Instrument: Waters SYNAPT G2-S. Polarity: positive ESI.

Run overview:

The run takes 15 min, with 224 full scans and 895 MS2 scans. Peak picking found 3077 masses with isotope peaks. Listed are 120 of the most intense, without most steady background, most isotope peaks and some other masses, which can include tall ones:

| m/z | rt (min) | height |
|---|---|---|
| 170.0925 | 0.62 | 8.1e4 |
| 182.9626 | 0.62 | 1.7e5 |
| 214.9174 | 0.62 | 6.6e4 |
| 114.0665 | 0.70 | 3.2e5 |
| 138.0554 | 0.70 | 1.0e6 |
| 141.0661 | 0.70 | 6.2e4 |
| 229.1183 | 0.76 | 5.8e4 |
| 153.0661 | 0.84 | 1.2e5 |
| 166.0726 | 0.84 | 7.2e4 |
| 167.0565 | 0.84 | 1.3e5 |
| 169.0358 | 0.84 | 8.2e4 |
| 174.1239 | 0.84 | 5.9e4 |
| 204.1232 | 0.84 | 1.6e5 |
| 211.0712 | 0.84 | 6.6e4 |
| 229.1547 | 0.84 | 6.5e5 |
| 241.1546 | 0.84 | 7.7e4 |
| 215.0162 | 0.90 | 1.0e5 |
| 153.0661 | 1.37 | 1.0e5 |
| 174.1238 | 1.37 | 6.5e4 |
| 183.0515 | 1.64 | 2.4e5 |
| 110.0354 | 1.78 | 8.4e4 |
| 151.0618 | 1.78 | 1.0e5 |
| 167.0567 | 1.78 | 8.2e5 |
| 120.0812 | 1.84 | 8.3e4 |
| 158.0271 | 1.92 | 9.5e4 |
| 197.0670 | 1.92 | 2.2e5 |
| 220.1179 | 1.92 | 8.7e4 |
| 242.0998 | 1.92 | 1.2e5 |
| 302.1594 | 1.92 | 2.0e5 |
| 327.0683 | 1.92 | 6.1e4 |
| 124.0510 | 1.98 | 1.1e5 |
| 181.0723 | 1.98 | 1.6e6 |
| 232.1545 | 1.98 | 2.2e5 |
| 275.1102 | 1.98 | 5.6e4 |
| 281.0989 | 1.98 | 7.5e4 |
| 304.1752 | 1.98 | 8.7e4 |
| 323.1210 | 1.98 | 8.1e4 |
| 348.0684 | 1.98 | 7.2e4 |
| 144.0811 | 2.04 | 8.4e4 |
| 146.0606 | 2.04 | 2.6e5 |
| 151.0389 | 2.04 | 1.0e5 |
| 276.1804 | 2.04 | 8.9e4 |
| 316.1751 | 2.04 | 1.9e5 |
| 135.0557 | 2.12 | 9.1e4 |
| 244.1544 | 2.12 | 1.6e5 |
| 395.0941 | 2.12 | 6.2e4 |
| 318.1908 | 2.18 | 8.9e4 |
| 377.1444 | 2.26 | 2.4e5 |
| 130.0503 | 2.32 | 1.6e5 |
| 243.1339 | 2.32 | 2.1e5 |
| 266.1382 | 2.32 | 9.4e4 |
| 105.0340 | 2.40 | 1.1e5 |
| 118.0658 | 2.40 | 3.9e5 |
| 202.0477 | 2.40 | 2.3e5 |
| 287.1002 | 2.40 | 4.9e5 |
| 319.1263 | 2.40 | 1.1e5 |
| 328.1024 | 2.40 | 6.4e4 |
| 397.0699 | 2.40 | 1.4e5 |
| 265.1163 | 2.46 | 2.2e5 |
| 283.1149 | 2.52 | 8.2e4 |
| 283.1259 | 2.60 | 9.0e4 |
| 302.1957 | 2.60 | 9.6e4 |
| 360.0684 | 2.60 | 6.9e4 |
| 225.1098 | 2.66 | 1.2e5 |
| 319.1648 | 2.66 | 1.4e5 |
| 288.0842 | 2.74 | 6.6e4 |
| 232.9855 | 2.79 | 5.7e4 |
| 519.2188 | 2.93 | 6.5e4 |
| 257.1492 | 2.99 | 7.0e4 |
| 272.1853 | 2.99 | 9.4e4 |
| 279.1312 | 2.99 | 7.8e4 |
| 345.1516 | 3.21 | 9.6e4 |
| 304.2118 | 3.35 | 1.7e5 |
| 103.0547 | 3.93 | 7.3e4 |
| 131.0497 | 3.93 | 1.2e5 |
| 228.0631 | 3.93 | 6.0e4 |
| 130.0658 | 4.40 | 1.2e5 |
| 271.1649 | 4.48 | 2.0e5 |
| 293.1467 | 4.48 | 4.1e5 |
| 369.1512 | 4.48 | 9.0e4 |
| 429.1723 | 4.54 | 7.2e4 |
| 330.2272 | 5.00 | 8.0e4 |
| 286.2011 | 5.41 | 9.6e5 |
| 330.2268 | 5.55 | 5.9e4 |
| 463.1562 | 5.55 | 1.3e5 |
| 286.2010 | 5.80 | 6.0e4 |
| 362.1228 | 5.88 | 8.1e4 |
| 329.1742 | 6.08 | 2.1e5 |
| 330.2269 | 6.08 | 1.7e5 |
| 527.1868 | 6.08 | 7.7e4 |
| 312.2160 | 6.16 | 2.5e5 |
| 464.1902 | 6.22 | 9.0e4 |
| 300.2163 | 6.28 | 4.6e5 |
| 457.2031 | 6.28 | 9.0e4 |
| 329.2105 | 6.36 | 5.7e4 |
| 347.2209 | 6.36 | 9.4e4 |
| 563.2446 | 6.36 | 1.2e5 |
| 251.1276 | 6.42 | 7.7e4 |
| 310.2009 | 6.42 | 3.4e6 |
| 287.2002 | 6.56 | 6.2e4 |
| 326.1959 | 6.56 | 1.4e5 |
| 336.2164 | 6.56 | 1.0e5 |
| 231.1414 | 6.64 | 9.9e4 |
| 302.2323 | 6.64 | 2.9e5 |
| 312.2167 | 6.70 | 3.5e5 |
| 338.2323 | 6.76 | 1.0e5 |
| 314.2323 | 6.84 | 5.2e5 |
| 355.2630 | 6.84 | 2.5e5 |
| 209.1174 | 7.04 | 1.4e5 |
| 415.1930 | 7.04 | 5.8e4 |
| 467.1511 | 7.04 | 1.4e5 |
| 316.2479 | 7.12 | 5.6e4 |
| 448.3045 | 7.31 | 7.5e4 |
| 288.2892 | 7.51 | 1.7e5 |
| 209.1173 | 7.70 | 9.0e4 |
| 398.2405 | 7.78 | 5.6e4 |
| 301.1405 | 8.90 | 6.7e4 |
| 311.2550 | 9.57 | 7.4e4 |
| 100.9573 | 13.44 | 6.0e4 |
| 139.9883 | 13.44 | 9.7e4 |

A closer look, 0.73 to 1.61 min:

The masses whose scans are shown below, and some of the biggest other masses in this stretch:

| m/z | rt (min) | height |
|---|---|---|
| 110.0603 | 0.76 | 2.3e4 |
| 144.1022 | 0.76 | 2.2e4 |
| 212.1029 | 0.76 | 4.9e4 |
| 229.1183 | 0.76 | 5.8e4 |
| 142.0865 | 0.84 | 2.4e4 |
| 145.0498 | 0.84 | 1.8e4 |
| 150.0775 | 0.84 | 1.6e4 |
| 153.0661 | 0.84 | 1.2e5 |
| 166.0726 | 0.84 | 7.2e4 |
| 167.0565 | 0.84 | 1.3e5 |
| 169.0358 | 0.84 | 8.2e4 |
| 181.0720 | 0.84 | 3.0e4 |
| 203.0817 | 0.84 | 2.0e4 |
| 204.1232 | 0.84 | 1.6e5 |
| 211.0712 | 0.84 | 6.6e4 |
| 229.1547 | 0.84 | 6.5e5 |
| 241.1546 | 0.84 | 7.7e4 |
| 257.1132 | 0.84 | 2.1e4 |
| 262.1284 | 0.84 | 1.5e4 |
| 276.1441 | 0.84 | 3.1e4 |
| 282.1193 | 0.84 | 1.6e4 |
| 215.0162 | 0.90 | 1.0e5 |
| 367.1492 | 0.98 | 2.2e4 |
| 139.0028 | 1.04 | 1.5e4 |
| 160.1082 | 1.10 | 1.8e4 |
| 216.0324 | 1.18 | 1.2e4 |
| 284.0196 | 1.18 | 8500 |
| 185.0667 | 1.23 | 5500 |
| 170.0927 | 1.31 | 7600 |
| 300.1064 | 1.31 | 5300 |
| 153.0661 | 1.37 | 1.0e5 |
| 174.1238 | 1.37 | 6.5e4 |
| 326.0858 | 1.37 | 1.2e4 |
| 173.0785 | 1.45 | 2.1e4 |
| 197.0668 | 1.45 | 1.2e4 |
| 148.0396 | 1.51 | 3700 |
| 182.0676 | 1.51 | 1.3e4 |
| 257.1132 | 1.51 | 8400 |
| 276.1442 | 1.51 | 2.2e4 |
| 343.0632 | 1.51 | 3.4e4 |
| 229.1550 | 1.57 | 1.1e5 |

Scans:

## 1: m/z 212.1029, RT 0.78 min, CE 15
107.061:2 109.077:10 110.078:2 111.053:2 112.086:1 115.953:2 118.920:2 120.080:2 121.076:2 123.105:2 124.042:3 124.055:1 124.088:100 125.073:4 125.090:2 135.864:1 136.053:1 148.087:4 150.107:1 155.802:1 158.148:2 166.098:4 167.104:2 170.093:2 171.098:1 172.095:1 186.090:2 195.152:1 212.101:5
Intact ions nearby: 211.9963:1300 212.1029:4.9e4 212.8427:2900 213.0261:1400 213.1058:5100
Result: Ion C9H14N3O3+, likely [M+H]+ of C9H13N3O3; structure open. (p = 0.97).
Peak formulas, by exact mass: 109.077: C6H9N2+; 124.088: C6H10N3+; 148.087: C8H10N3+; 212.101: precursor

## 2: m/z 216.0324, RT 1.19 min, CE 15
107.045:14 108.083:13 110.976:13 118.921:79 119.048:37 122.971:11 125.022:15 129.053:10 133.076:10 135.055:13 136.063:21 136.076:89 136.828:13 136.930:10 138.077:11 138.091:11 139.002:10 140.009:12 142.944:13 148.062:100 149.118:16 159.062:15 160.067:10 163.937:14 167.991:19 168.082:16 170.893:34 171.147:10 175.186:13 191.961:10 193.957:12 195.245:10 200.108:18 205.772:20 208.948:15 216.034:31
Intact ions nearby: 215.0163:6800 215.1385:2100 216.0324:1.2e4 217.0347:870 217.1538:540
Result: Best ion formula, uncertain: C8H10NO4S+. This scan alone may not settle the call. Much of the strong signal is not assigned to this ion.

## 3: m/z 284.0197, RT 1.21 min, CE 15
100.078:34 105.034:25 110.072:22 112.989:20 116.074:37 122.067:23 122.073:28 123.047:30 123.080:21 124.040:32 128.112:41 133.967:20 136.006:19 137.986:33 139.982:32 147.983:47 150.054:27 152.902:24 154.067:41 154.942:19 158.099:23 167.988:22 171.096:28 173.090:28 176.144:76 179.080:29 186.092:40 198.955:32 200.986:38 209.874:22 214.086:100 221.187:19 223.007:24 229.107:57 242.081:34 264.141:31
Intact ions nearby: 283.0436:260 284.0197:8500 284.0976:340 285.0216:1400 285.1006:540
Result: Best ion formula, uncertain: C9H11NNaO6S+. This ion alone may not settle the call. Much of the strong signal is not assigned to this ion.

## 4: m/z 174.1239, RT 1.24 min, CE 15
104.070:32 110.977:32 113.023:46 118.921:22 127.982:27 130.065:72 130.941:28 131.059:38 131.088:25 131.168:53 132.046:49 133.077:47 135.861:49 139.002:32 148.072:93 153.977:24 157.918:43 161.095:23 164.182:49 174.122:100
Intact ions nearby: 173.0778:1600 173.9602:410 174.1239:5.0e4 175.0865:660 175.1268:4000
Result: Fragments with one fitting formula: 104.070 C4H10NO2+. No confident formula. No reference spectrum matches.

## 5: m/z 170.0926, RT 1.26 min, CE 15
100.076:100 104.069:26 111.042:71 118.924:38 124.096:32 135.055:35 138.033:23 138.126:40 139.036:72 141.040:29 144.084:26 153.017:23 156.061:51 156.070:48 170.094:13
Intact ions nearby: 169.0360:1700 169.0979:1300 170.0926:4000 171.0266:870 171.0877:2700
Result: Mass differences fit H2O + NH3 to 135.055. No confident formula. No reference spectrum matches.

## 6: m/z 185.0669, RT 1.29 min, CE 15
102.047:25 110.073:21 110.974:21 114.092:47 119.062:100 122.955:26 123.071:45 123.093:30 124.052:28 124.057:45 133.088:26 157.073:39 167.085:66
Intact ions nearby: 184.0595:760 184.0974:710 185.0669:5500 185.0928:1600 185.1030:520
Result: Best ion formula, uncertain: C6H9N4O3+. This ion alone may not settle the call. Much of the strong signal is not assigned to this ion.

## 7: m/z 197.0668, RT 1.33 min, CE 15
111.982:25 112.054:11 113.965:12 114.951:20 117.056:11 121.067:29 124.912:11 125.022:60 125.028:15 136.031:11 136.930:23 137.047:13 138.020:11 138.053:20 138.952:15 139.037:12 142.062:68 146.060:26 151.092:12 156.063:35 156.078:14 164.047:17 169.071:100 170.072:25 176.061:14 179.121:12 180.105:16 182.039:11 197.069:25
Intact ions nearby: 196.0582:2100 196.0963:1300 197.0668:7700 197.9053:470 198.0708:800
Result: Best ion formula, uncertain: C7H9N4O3+.

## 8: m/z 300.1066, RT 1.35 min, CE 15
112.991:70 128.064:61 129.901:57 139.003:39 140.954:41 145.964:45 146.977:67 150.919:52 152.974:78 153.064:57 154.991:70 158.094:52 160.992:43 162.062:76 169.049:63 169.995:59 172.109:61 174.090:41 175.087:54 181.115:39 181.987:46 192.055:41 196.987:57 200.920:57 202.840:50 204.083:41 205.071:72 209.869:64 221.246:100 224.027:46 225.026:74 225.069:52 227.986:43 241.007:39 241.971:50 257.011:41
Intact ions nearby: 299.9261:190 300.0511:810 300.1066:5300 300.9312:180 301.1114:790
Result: Best ion formula, uncertain: C13H18NO7+. This scan alone may not settle the call. Much of the strong signal is not assigned to this ion.

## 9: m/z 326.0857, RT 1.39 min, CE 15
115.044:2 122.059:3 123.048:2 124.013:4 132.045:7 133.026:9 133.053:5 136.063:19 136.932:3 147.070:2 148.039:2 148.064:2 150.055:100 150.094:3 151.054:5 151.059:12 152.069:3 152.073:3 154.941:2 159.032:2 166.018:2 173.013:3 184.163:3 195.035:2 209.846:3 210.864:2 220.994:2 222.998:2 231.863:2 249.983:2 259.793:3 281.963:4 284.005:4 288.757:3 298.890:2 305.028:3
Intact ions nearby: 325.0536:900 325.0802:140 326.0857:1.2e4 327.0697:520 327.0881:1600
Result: Best ion formula, uncertain: C14H16NO8+. This scan alone may not settle the call. (p = 0.74).
Peak formulas, by exact mass: 132.045: C8H6NO+; 150.055: C8H8NO2+; 151.054: C12H7+

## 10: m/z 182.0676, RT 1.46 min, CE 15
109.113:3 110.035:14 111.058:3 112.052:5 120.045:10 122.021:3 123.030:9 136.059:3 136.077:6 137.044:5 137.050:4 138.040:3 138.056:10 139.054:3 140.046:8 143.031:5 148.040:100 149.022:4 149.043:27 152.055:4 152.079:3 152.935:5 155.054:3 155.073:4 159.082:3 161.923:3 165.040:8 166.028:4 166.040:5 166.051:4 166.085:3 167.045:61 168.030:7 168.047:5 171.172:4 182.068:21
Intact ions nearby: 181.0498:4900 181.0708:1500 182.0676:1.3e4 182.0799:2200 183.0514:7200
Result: Ion C6H8N5O2+, likely [M+H]+ of C6H7N5O2; structure open. This scan alone may not settle the call. (p = 0.92).
Peak formulas, by exact mass: 110.035: C4H4N3O+; 123.030: C4H3N4O+; 140.046: C5H6N3O2+; 165.040: C6H5N4O2+; 182.068: precursor

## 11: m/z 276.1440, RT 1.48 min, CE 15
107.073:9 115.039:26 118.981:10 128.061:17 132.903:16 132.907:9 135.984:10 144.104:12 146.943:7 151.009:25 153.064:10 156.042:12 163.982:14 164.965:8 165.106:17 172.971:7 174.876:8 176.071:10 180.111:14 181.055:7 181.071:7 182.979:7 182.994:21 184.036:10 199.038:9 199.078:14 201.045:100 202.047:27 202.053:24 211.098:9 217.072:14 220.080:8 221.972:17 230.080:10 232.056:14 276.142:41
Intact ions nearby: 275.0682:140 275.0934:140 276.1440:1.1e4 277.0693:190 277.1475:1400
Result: Mass differences fit C3H9N to 217.072. Fragments with one fitting formula: 115.039 C5H7O3+. No confident formula. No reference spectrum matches.

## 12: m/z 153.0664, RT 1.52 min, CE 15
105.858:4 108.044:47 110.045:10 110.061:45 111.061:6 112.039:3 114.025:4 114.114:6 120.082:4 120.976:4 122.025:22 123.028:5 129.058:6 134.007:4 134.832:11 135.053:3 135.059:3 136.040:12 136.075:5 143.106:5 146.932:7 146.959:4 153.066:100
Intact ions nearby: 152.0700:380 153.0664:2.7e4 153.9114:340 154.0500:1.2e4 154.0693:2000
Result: Ion C7H9N2O2+, likely [M+H]+ of C7H8N2O2; structure open. (p = 0.80).
Peak formulas, by exact mass: 108.044: C6H6NO+; 110.061: C6H8NO+; 112.039: C5H6NO2+; 122.025: C6H4NO2+; 136.040: C7H6NO2+; 153.066: precursor
Possible structures for C7H8N2O2 [M+H]+ (probability): N1-Methyl-2-pyridone-5-carboxamide, Cn1cc(C(N)=O)ccc1=O 0.30; 2-(3-oxo-4H-pyridin-2-yl)acetamide, NC(=O)CC1=NC=CCC1=O 0.04; other 0.66

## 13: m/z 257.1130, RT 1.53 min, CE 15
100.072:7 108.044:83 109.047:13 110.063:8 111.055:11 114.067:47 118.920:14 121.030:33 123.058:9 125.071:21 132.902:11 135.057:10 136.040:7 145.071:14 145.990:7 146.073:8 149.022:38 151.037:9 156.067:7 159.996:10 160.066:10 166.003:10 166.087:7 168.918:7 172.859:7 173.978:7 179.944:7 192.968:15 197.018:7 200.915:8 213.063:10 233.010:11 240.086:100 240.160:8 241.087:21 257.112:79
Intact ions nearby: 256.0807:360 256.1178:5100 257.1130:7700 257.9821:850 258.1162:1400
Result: Best ion formula, uncertain: C11H17N2O5+. (p = 0.57).
Peak formulas, by exact mass: 108.044: C6H6NO+; 111.055: C5H7N2O+; 125.071: C6H9N2O+; 136.040: C7H6NO2+; 156.067: C7H10NO3+; 166.087: C9H12NO2+; 240.086: C11H14NO5+; 257.112: precursor
Possible structures for C11H16N2O5 [M+H]+ (probability): 1-(beta-Ribofuranosyl)-1,4-dihydronicotinamide, NC(=O)C1=CN(C2OC(CO)C(O)C2O)C=CC1 0.38; NC(=O)C1=CN(C2OC(CO)C(O)C2O)CC=C1 0.05; NC(=O)C1=CC=CN(C2OC(CO)C(O)C2O)C1 0.03; other 0.54

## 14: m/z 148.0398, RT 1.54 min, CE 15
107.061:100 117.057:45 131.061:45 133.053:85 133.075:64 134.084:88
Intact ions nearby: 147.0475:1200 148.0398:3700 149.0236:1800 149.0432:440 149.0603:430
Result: Comes out with scan 10, which has this ion among its fragments, so it may be a piece broken off in the ion source. Without that clue: Best ion formula, uncertain: C8H6NO2+. This ion alone may not settle the call. Much of the strong signal is not assigned to this ion.

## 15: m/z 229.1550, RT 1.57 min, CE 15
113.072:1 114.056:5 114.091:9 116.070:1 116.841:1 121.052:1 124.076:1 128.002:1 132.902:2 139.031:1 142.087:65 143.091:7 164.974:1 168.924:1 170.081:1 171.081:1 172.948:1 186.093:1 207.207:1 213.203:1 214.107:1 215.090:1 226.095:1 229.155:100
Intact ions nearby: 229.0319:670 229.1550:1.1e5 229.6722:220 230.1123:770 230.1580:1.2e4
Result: Tentatively Tmap, CC(C(=O)N1CCCC1C(=O)[O-])[N+](C)(C)C (C11H21N2O3, [M]+). (p = 0.67).
Peak formulas, by exact mass: 114.056: C5H8NO2+; 114.091: C6H12NO+; 142.087: C7H12NO2+; 229.155: precursor
Possible structures (probability): Tmap, CC(C(=O)N1CCCC1C(=O)[O-])[N+](C)(C)C as [M]+ 0.67; C[N+](C)(C)CCC(=O)N1CCCC1C(=O)O as [M]+ (in silico) 0.03; other 0.30

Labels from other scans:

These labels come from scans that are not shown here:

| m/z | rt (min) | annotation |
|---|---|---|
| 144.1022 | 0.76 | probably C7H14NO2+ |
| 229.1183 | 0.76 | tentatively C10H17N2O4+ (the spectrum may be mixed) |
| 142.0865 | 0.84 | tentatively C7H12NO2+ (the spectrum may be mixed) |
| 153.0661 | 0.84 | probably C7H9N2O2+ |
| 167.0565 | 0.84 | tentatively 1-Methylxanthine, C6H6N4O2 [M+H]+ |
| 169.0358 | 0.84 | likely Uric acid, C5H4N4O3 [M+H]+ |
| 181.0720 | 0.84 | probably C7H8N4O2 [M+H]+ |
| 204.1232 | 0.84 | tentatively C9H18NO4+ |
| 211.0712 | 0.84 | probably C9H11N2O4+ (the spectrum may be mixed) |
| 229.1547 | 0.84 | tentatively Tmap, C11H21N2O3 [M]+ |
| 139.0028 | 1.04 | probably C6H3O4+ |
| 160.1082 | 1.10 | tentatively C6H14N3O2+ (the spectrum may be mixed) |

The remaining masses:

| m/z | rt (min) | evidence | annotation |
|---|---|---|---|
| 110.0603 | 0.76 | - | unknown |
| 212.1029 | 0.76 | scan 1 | probably C9H13N3O3 [M+H]+ |
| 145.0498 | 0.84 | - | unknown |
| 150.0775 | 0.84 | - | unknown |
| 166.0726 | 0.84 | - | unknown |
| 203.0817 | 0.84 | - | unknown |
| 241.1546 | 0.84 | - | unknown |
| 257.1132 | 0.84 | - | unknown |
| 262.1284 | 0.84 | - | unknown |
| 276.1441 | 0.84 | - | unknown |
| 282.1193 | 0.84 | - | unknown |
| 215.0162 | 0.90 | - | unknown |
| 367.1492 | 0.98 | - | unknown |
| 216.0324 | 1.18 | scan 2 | tentatively C8H10NO4S+ (the spectrum may be mixed) |
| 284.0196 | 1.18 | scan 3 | tentatively C9H11NNaO6S+ (the spectrum may be mixed) |
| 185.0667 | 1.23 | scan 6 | tentatively C6H9N4O3+ (the spectrum may be mixed) |
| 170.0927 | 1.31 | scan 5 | unknown |
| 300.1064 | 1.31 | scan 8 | tentatively C13H18NO7+ (the spectrum may be mixed) |
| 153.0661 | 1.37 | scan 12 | probably C7H8N2O2 [M+H]+ |
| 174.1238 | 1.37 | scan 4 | unknown |
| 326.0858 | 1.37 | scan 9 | tentatively C14H16NO8+ |
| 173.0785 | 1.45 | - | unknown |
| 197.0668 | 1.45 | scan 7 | tentatively C7H9N4O3+ |
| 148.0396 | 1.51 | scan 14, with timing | C8H6NO2+, probably an in-source fragment of the molecule that gives 182.0676 (C6H7N5O2) |
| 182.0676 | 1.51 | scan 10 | probably C6H7N5O2 [M+H]+ |
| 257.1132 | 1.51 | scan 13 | tentatively C11H17N2O5+ |
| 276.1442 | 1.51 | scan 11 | unknown |
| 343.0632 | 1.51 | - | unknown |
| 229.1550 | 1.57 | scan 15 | tentatively Tmap, C11H21N2O3 [M]+ |

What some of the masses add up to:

- At 1.51 min, 2 masses probably come from one molecule, C6H7N5O2: 182.0676 [M+H]+ and 148.0396 fragment.